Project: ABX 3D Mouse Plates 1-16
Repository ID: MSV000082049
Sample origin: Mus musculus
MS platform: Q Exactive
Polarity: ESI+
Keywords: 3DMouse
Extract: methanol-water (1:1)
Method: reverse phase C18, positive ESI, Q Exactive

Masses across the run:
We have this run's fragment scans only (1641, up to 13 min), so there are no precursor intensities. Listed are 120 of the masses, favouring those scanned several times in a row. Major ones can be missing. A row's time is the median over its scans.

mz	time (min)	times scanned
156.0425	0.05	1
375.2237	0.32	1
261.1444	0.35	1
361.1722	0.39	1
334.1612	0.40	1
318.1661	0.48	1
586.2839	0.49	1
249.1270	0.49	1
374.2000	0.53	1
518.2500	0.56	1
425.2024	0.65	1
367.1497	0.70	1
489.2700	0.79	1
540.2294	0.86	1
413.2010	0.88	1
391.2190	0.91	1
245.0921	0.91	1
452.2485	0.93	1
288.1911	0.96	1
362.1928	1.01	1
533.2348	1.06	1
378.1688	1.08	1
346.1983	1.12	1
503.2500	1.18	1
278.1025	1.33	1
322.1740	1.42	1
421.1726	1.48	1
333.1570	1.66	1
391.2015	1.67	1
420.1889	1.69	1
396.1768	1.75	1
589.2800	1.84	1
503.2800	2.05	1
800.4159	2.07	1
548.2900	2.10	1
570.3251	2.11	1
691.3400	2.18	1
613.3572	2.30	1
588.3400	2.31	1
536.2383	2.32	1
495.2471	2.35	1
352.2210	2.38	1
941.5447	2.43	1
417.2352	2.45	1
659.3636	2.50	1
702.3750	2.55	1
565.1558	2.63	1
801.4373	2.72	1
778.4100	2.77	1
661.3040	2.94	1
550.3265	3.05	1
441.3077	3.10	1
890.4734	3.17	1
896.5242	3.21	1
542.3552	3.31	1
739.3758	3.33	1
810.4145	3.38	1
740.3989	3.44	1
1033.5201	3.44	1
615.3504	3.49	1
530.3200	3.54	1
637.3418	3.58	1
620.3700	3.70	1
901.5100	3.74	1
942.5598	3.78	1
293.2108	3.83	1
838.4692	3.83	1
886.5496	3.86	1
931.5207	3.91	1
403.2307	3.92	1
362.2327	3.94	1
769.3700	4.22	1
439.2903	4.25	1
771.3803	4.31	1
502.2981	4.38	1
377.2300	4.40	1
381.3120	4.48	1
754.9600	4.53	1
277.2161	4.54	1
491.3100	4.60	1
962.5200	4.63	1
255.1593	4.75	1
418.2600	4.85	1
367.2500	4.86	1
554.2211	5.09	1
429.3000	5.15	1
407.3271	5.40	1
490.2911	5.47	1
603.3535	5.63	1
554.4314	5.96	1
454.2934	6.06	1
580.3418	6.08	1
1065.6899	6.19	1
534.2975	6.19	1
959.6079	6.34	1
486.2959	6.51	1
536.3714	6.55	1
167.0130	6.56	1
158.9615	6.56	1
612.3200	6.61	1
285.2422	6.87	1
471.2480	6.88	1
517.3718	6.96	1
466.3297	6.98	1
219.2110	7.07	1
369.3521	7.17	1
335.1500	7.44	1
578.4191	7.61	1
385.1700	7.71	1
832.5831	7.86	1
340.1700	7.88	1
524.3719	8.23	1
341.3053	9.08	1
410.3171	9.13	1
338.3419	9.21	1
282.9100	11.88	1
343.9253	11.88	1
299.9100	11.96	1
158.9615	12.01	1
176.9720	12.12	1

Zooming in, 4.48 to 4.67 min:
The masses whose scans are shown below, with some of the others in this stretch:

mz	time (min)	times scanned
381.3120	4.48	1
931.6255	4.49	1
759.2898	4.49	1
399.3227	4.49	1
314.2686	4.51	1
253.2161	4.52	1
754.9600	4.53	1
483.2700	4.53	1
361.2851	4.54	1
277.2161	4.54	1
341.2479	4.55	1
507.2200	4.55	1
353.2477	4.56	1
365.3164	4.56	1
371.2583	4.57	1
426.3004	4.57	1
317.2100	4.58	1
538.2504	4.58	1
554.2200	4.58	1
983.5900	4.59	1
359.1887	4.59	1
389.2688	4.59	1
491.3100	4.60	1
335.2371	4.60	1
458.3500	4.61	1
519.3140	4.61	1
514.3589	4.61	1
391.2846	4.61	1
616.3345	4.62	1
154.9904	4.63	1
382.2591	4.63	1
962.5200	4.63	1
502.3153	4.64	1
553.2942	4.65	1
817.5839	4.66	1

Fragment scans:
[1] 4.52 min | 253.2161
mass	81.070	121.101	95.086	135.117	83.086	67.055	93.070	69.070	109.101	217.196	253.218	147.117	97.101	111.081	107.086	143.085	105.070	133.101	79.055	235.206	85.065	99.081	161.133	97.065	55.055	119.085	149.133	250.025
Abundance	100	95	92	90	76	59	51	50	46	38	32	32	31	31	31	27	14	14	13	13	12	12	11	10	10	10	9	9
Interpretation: Ion formula C16H29O2+; adduct and structure open. Confidence 0.99.
Peak assignments:
  55.055 = C4H7+
  67.055 = C5H7+
  69.070 = C5H9+
  79.055 = C6H7+
  81.070 = C6H9+
  83.086 = C6H11+
  85.065 = C5H9O+
  93.070 = C7H9+
  95.086 = C7H11+
  97.065 = C6H9O+
  97.101 = C7H13+
  99.081 = C6H11O+
  105.070 = C8H9+
  107.086 = C8H11+
  109.101 = C8H13+
  111.081 = C7H11O+
  119.085 = C9H11+
  121.101 = C9H13+
  133.101 = C10H13+
  135.117 = C10H15+
  149.133 = C11H17+
  217.196 = C16H25+
  235.206 = C16H27O+
  253.218 = C16H29O2+ precursor

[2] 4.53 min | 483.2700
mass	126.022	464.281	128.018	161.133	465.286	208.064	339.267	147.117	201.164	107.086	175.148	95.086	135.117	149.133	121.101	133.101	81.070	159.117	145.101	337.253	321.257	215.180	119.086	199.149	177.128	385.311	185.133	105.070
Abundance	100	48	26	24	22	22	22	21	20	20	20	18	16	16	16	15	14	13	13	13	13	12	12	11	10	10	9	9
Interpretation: Low-mass fragments fit 161.133 C12H17+, 159.117 C12H15+, 149.133 C11H17+, 147.117 C11H15+, 145.101 C11H13+, 135.117 C10H15+, 133.101 C10H13+, 121.101 C9H13+, 119.086 C9H11+, 107.086 C8H11+, 105.070 C8H9+, 95.086 C7H11+, 81.070 C6H9+.

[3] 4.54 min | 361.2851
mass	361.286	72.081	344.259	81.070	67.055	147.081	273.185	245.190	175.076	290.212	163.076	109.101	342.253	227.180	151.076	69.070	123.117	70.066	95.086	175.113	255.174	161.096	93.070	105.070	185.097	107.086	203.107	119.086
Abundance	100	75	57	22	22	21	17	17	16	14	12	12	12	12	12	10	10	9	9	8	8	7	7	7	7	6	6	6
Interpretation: Ion formula C22H37N2O2+; adduct and structure open. Confidence 0.99.
Peak assignments:
  67.055 = C5H7+
  69.070 = C5H9+
  70.066 = C4H8N+
  72.081 = C4H10N+
  81.070 = C6H9+
  93.070 = C7H9+
  95.086 = C7H11+
  105.070 = C8H9+
  107.086 = C8H11+
  109.101 = C8H13+
  119.086 = C9H11+
  123.117 = C9H15+
  147.081 = C10H11O+
  151.076 = C9H11O2+
  161.096 = C11H13O+
  163.076 = C10H11O2+
  175.076 = C11H11O2+
  175.113 = C12H15O+
  185.097 = C13H13O+
  203.107 = C13H15O2+
  227.180 = C17H23+
  245.190 = C17H25O+
  273.185 = C18H25O2+
  290.212 = C18H28NO2+
  344.259 = C22H34NO2+
  361.286 = C22H37N2O2+ precursor

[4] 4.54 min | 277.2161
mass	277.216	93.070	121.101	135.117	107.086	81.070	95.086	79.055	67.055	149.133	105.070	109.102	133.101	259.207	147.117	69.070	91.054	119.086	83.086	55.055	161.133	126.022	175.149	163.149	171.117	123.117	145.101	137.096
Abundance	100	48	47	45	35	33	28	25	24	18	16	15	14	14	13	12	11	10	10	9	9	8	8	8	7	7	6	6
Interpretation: Ion formula C18H29O2+; adduct and structure open. Confidence 1.00.
Peak assignments:
  55.055 = C4H7+
  67.055 = C5H7+
  69.070 = C5H9+
  79.055 = C6H7+
  81.070 = C6H9+
  83.086 = C6H11+
  91.054 = C7H7+
  93.070 = C7H9+
  95.086 = C7H11+
  105.070 = C8H9+
  107.086 = C8H11+
  109.102 = C8H13+
  119.086 = C9H11+
  121.101 = C9H13+
  123.117 = C9H15+
  133.101 = C10H13+
  135.117 = C10H15+
  137.096 = C9H13O+
  145.101 = C11H13+
  147.117 = C11H15+
  149.133 = C11H17+
  161.133 = C12H17+
  163.149 = C12H19+
  175.149 = C13H19+
  259.207 = C18H27O+
  277.216 = C18H29O2+ precursor

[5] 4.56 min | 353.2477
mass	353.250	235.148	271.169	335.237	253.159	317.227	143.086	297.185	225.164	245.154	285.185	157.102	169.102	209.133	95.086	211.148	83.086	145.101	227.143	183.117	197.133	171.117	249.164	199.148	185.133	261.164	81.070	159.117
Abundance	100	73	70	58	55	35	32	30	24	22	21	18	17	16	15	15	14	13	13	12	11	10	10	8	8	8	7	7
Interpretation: Ion formula C24H33O2+; adduct and structure open. Confidence 0.99.
Peak assignments:
  81.070 = C6H9+
  83.086 = C6H11+
  95.086 = C7H11+
  143.086 = C11H11+
  145.101 = C11H13+
  157.102 = C12H13+
  159.117 = C12H15+
  169.102 = C13H13+
  171.117 = C13H15+
  183.117 = C14H15+
  185.133 = C14H17+
  197.133 = C15H17+
  199.148 = C15H19+
  209.133 = C16H17+
  211.148 = C16H19+
  225.164 = C17H21+
  227.143 = C16H19O+
  235.148 = C18H19+
  245.154 = C16H21O2+
  249.164 = C19H21+
  253.159 = C18H21O+
  271.169 = C18H23O2+
  285.185 = C19H25O2+
  297.185 = C20H25O2+
  317.227 = C24H29+
  335.237 = C24H31O+
  353.250 = C24H33O2+ precursor

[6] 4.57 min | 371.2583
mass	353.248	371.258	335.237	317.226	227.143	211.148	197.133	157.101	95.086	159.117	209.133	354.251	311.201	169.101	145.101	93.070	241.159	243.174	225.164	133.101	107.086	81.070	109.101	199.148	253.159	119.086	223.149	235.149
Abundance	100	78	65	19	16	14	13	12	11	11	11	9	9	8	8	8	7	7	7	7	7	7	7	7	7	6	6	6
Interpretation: Ion formula C24H35O3+; adduct and structure open. Confidence 1.00. Class: Steroids and steroid derivatives.
Peak assignments:
  81.070 = C6H9+
  93.070 = C7H9+
  95.086 = C7H11+
  107.086 = C8H11+
  109.101 = C8H13+
  119.086 = C9H11+
  133.101 = C10H13+
  145.101 = C11H13+
  157.101 = C12H13+
  159.117 = C12H15+
  169.101 = C13H13+
  197.133 = C15H17+
  199.148 = C15H19+
  209.133 = C16H17+
  211.148 = C16H19+
  223.149 = C17H19+
  225.164 = C17H21+
  227.143 = C16H19O+
  241.159 = C17H21O+
  243.174 = C17H23O+
  253.159 = C18H21O+
  311.201 = C21H27O2+
  317.226 = C24H29+
  335.237 = C24H31O+
  353.248 = C24H33O2+
  371.258 = C24H35O3+ precursor

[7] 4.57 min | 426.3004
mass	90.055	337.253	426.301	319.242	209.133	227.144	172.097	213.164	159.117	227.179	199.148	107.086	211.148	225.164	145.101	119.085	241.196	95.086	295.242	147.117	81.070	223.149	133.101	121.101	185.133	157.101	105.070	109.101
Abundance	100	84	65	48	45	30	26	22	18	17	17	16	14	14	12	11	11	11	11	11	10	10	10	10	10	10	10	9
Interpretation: Ion C27H40NO3+, likely [M+H-2H2O]+ of C27H43NO5; structure open. Confidence 0.94.
Peak assignments:
  81.070 = C6H9+
  90.055 = C3H8NO2+
  95.086 = C7H11+
  105.070 = C8H9+
  107.086 = C8H11+
  109.101 = C8H13+
  119.085 = C9H11+
  121.101 = C9H13+
  133.101 = C10H13+
  145.101 = C11H13+
  147.117 = C11H15+
  157.101 = C12H13+
  159.117 = C12H15+
  172.097 = C8H14NO3+
  185.133 = C14H17+
  199.148 = C15H19+
  209.133 = C16H17+
  211.148 = C16H19+
  213.164 = C16H21+
  223.149 = C17H19+
  225.164 = C17H21+
  227.144 = C16H19O+
  227.179 = C17H23+
  241.196 = C18H25+
  295.242 = C22H31+
  319.242 = C24H31+
  337.253 = C24H33O+
  426.301 = C27H40NO3+ precursor

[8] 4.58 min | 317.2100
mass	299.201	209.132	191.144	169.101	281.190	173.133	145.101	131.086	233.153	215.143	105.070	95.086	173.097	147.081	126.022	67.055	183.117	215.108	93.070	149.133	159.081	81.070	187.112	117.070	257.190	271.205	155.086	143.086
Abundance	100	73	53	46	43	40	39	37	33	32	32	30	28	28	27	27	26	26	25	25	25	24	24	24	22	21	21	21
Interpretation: Best ion formula, uncertain: C20H29O3+. Confidence 0.80.
Peak assignments:
  67.055 = C5H7+
  81.070 = C6H9+
  93.070 = C7H9+
  95.086 = C7H11+
  105.070 = C8H9+
  117.070 = C9H9+
  131.086 = C10H11+
  143.086 = C11H11+
  145.101 = C11H13+
  147.081 = C10H11O+
  149.133 = C11H17+
  155.086 = C12H11+
  159.081 = C11H11O+
  169.101 = C13H13+
  173.097 = C12H13O+
  173.133 = C13H17+
  183.117 = C14H15+
  187.112 = C13H15O+
  191.144 = C13H19O+
  215.143 = C15H19O+
  233.153 = C15H21O2+
  257.190 = C18H25O+
  271.205 = C19H27O+
  281.190 = C20H25O+
  299.201 = C20H27O2+

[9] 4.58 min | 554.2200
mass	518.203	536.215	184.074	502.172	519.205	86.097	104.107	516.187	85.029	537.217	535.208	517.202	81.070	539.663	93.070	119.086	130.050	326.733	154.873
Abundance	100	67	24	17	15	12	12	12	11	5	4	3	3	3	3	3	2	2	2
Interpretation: Low-mass fragments fit 104.107 C5H14NO+, 86.097 C5H12N+, 85.029 C4H5O2+.

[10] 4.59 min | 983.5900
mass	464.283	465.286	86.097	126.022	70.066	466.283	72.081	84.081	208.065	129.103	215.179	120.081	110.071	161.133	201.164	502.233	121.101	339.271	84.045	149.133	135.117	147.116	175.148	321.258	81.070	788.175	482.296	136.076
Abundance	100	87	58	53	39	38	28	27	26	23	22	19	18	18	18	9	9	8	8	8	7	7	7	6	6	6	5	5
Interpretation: Low-mass fragments fit 161.133 C12H17+, 149.133 C11H17+, 136.076 C8H10NO+, 135.117 C10H15+, 129.103 C6H13N2O+, 121.101 C9H13+, 120.081 C8H10N+, 110.071 C5H8N3+, 86.097 C5H12N+, 84.081 C5H10N+, 84.045 C4H6NO+, 81.070 C6H9+, 72.081 C4H10N+, 70.066 C4H8N+. Often a marker: 120.081 (phenylalanine immonium), 110.071 (histidine immonium), 86.097 (leucine or isoleucine immonium); isomers are possible.

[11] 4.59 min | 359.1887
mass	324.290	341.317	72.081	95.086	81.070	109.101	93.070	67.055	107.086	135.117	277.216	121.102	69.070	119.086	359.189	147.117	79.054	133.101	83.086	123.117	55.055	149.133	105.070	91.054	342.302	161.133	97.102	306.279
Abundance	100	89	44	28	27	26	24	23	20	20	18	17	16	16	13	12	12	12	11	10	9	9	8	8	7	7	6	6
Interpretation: Low-mass fragments fit 161.133 C12H17+, 149.133 C11H17+, 147.117 C11H15+, 135.117 C10H15+, 133.101 C10H13+, 123.117 C9H15+, 121.102 C9H13+, 119.086 C9H11+, 109.101 C8H13+, 107.086 C8H11+, 105.070 C8H9+, 97.102 C7H13+, 95.086 C7H11+, 93.070 C7H9+, 91.054 C7H7+, 83.086 C6H11+, 81.070 C6H9+, 79.054 C6H7+, 72.081 C4H10N+, 69.070 C5H9+, 67.055 C5H7+, 55.055 C4H7+.

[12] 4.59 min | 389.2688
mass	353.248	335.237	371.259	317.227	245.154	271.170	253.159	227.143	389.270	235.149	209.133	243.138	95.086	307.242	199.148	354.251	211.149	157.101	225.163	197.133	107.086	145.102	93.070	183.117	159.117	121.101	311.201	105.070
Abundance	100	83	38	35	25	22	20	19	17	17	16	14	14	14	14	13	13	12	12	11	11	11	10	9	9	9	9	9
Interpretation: Ion formula C24H37O4+; adduct and structure open. Confidence 1.00.
Peak assignments:
  93.070 = C7H9+
  95.086 = C7H11+
  105.070 = C8H9+
  107.086 = C8H11+
  121.101 = C9H13+
  145.102 = C11H13+
  157.101 = C12H13+
  159.117 = C12H15+
  183.117 = C14H15+
  197.133 = C15H17+
  199.148 = C15H19+
  209.133 = C16H17+
  211.149 = C16H19+
  227.143 = C16H19O+
  243.138 = C16H19O2+
  245.154 = C16H21O2+
  271.170 = C18H23O2+
  307.242 = C23H31+
  311.201 = C21H27O2+
  317.227 = C24H29+
  335.237 = C24H31O+
  353.248 = C24H33O2+
  371.259 = C24H35O3+
  389.270 = C24H37O4+ precursor

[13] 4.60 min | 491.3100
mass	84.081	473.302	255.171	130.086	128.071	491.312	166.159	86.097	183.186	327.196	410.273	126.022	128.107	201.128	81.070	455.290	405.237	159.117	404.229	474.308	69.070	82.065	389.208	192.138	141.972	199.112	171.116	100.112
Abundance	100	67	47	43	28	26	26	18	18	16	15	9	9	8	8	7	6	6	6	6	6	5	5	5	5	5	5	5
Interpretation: Best ion formula, uncertain: C27H43N2O6+. Confidence 0.77.
Peak assignments:
  69.070 = C5H9+
  81.070 = C6H9+
  82.065 = C5H8N+
  84.081 = C5H10N+
  86.097 = C5H12N+
  100.112 = C6H14N+
  128.071 = C6H10NO2+
  128.107 = C7H14NO+
  130.086 = C6H12NO2+
  159.117 = C12H15+
  166.159 = C11H20N+
  171.116 = C13H15+
  183.186 = C11H23N2+
  192.138 = C12H18NO+
  199.112 = C14H15O+
  201.128 = C14H17O+
  255.171 = C13H23N2O3+
  327.196 = C21H27O3+
  389.208 = C21H29N2O5+
  455.290 = C27H39N2O4+
  473.302 = C27H41N2O5+
  491.312 = C27H43N2O6+ precursor

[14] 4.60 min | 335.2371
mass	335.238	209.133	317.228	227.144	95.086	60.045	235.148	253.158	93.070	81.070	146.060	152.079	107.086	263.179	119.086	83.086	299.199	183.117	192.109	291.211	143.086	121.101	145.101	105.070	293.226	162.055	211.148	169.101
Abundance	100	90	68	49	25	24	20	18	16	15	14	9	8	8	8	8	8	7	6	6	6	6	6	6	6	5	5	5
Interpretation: Best ion formula, uncertain: C24H31O+. Possibly formed in the source. Confidence 0.85.
Peak assignments:
  81.070 = C6H9+
  83.086 = C6H11+
  93.070 = C7H9+
  95.086 = C7H11+
  105.070 = C8H9+
  107.086 = C8H11+
  119.086 = C9H11+
  121.101 = C9H13+
  143.086 = C11H11+
  145.101 = C11H13+
  169.101 = C13H13+
  183.117 = C14H15+
  209.133 = C16H17+
  211.148 = C16H19+
  227.144 = C16H19O+
  235.148 = C18H19+
  263.179 = C20H23+
  291.211 = C22H27+
  293.226 = C22H29+
  317.228 = C24H29+
  335.238 = C24H31O+ precursor

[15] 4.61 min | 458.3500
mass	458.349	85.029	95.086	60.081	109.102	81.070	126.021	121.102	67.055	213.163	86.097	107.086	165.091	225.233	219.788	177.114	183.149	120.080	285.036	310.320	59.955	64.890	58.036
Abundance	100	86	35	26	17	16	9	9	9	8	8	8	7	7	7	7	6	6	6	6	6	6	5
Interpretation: Fragments are those of a acylcarnitine. Mass fits CAR 18:1;O2, C25H47NO6, as [M+H]+. Only the carbons, unsaturation and extra oxygens of the chain are known.
Peak assignments:
  60.081 = C3H10N+
  67.055 = C5H7+
  81.070 = C6H9+
  85.029 = C4H5O2+
  86.097 = C5H12N+
  95.086 = C7H11+
  107.086 = C8H11+
  109.102 = C8H13+
  120.080 = C8H10N+
  121.102 = C9H13+
  165.091 = C10H13O2+
  458.349 = C25H48NO6+ precursor

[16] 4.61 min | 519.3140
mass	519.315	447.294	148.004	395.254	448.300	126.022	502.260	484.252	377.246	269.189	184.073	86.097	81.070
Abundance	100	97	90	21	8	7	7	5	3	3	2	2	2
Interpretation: Best ion formula, uncertain: C24H48NaO10+. This scan alone may not settle the call.

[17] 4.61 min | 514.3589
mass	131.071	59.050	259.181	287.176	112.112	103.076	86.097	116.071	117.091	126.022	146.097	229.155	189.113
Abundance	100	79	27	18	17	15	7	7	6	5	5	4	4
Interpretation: Ion C24H52NO10+, likely [M+NH4]+ of C24H48O10; structure open. Confidence 0.82.
Structure candidates for C24H48O10 [M+NH4]+, most likely first:
  CC(O)COC(C)COC(C)COC(C)COC(C)COC(C)COC(C)COC(C)C(=O)O (in silico), p=12%
  CC(O)COC(C)COC(C)COC(C)COC(C)COC(C)COC(C)COCCC(=O)O, p=5%
  CC(O)COC(C)COC(C)COC(C)C(=O)OC(C)COC(C)COC(C)COC(C)CO, p=3%
  none of these, p=80%
Peak assignments:
  59.050 = C3H7O+
  103.076 = C5H11O2+
  117.091 = C6H13O2+
  131.071 = C6H11O3+

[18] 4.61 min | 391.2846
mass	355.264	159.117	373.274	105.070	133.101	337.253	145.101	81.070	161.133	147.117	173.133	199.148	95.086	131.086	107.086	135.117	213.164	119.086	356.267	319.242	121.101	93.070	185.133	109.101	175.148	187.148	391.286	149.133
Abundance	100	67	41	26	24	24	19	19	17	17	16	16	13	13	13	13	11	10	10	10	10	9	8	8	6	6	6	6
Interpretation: Ion C24H39O4+, likely [M+H]+ of C24H38O4; structure open. Confidence 0.81.
Structure candidates for C24H38O4 [M+H]+, most likely first:
  CC(CCC(=O)O)C1CCC2C3CC(=O)C4CC(O)CCC4(C)C3CCC12C, p=9%
  3beta,7beta-Dihydroxychol-5-en-24-oic Acid, CC(CCC(=O)O)C1CCC2C3C(O)C=C4CC(O)CCC4(C)C3CCC12C, p=5%
  none of these, p=86%
Peak assignments:
  81.070 = C6H9+
  93.070 = C7H9+
  95.086 = C7H11+
  105.070 = C8H9+
  107.086 = C8H11+
  109.101 = C8H13+
  119.086 = C9H11+
  121.101 = C9H13+
  131.086 = C10H11+
  133.101 = C10H13+
  135.117 = C10H15+
  145.101 = C11H13+
  147.117 = C11H15+
  149.133 = C11H17+
  159.117 = C12H15+
  161.133 = C12H17+
  173.133 = C13H17+
  175.148 = C13H19+
  185.133 = C14H17+
  187.148 = C14H19+
  199.148 = C15H19+
  213.164 = C16H21+
  319.242 = C24H31+
  337.253 = C24H33O+
  355.264 = C24H35O2+
  373.274 = C24H37O3+
  391.286 = C24H39O4+ precursor

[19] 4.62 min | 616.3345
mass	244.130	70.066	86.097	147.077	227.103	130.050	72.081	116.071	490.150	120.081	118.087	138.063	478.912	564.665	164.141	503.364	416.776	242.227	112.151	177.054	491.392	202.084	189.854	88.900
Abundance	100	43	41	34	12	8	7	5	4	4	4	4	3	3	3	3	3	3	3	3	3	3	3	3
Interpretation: Low-mass fragments fit 147.077 C5H11N2O3+, 130.050 C5H8NO3+, 86.097 C5H12N+, 72.081 C4H10N+, 70.066 C4H8N+. Often a marker: 86.097 (leucine or isoleucine immonium), 70.066 (proline immonium); isomers are possible.

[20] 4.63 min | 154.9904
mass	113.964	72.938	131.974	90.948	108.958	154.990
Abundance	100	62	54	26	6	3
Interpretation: Reads as inorganic or metal-containing ion. Confidence 0.80.

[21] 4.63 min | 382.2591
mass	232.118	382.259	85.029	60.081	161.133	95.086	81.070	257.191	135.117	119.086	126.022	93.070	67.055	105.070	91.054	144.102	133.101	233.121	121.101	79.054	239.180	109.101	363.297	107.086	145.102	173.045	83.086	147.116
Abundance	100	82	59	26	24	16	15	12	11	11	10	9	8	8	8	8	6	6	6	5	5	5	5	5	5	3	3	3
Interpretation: acylcarnitine; CAR 14:3;O; C21H35NO5; [M+H]+. Only the carbons, unsaturation and extra oxygens of the chain are known.
Peak assignments:
  60.081 = C3H10N+
  67.055 = C5H7+
  79.054 = C6H7+
  81.070 = C6H9+
  85.029 = C4H5O2+
  91.054 = C7H7+
  93.070 = C7H9+
  95.086 = C7H11+
  105.070 = C8H9+
  107.086 = C8H11+
  109.101 = C8H13+
  119.086 = C9H11+
  121.101 = C9H13+
  133.101 = C10H13+
  135.117 = C10H15+
  144.102 = C7H14NO2+
  145.102 = C11H13+
  161.133 = C12H17+
  232.118 = C10H18NO5+
  239.180 = C18H23+
  257.191 = C18H25O+
  382.259 = C21H36NO5+ precursor

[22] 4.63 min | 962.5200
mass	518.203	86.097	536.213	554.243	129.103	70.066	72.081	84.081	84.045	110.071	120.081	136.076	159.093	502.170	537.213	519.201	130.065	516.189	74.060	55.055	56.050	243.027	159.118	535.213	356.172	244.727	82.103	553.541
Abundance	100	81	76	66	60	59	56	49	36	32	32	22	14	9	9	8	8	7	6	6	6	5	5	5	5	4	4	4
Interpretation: Low-mass fragments fit 136.076 C8H10NO+, 130.065 C9H8N+, 129.103 C6H13N2O+, 120.081 C8H10N+, 110.071 C5H8N3+, 86.097 C5H12N+, 84.081 C5H10N+, 84.045 C4H6NO+, 74.060 C3H8NO+, 72.081 C4H10N+, 70.066 C4H8N+, 56.050 C3H6N+, 55.055 C4H7+. Often a marker: 136.076 (tyrosine immonium), 120.081 (phenylalanine immonium), 110.071 (histidine immonium); isomers are possible.

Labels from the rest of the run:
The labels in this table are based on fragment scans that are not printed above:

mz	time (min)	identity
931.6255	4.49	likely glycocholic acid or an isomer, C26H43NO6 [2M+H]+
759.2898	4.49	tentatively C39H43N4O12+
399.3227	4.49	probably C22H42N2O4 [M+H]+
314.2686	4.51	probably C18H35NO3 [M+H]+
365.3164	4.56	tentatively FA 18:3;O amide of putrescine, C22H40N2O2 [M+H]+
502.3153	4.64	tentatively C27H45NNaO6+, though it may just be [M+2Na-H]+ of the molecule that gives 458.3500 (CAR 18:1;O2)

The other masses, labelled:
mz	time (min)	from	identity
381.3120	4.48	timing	probably [M+H-H2O]+ of the molecule that gives 399.3227 (C22H42N2O4)
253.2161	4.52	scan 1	C16H29O2+
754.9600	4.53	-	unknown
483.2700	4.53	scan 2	unknown
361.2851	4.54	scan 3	C22H37N2O2+
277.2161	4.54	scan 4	C18H29O2+
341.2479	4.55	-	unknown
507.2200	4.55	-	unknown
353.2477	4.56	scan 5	C24H33O2+
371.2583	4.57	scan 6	C24H35O3+
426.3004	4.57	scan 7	probably C27H43NO5 [M+H-2H2O]+
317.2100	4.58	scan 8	tentatively C20H29O3+
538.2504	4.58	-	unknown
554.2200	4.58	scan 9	unknown
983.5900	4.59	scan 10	unknown
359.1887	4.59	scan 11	unknown
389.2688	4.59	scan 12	C24H37O4+
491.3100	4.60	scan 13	tentatively C27H43N2O6+
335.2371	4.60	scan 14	tentatively C24H31O+
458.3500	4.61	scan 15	CAR 18:1;O2, C25H47NO6 [M+H]+
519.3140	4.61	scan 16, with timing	probably [M+Na]+ of the molecule that gives 514.3589 (C24H48O10)
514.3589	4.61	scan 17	probably C24H48O10 [M+NH4]+
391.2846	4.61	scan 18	probably C24H38O4 [M+H]+
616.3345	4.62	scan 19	unknown
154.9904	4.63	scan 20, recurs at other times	probably an inorganic or metal-containing ion (perhaps background, or a peak's tail)
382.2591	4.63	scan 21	CAR 14:3;O, C21H35NO5 [M+H]+
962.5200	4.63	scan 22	unknown
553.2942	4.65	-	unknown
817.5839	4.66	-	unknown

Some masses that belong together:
- At 4.49 min, 2 masses probably come from one molecule, C22H42N2O4: 399.3227 [M+H]+ and 381.3120 [M+H-H2O]+.
- At 4.61 min, 2 masses probably come from one molecule, C24H48O10: 514.3589 [M+NH4]+ and 519.3140 [M+Na]+.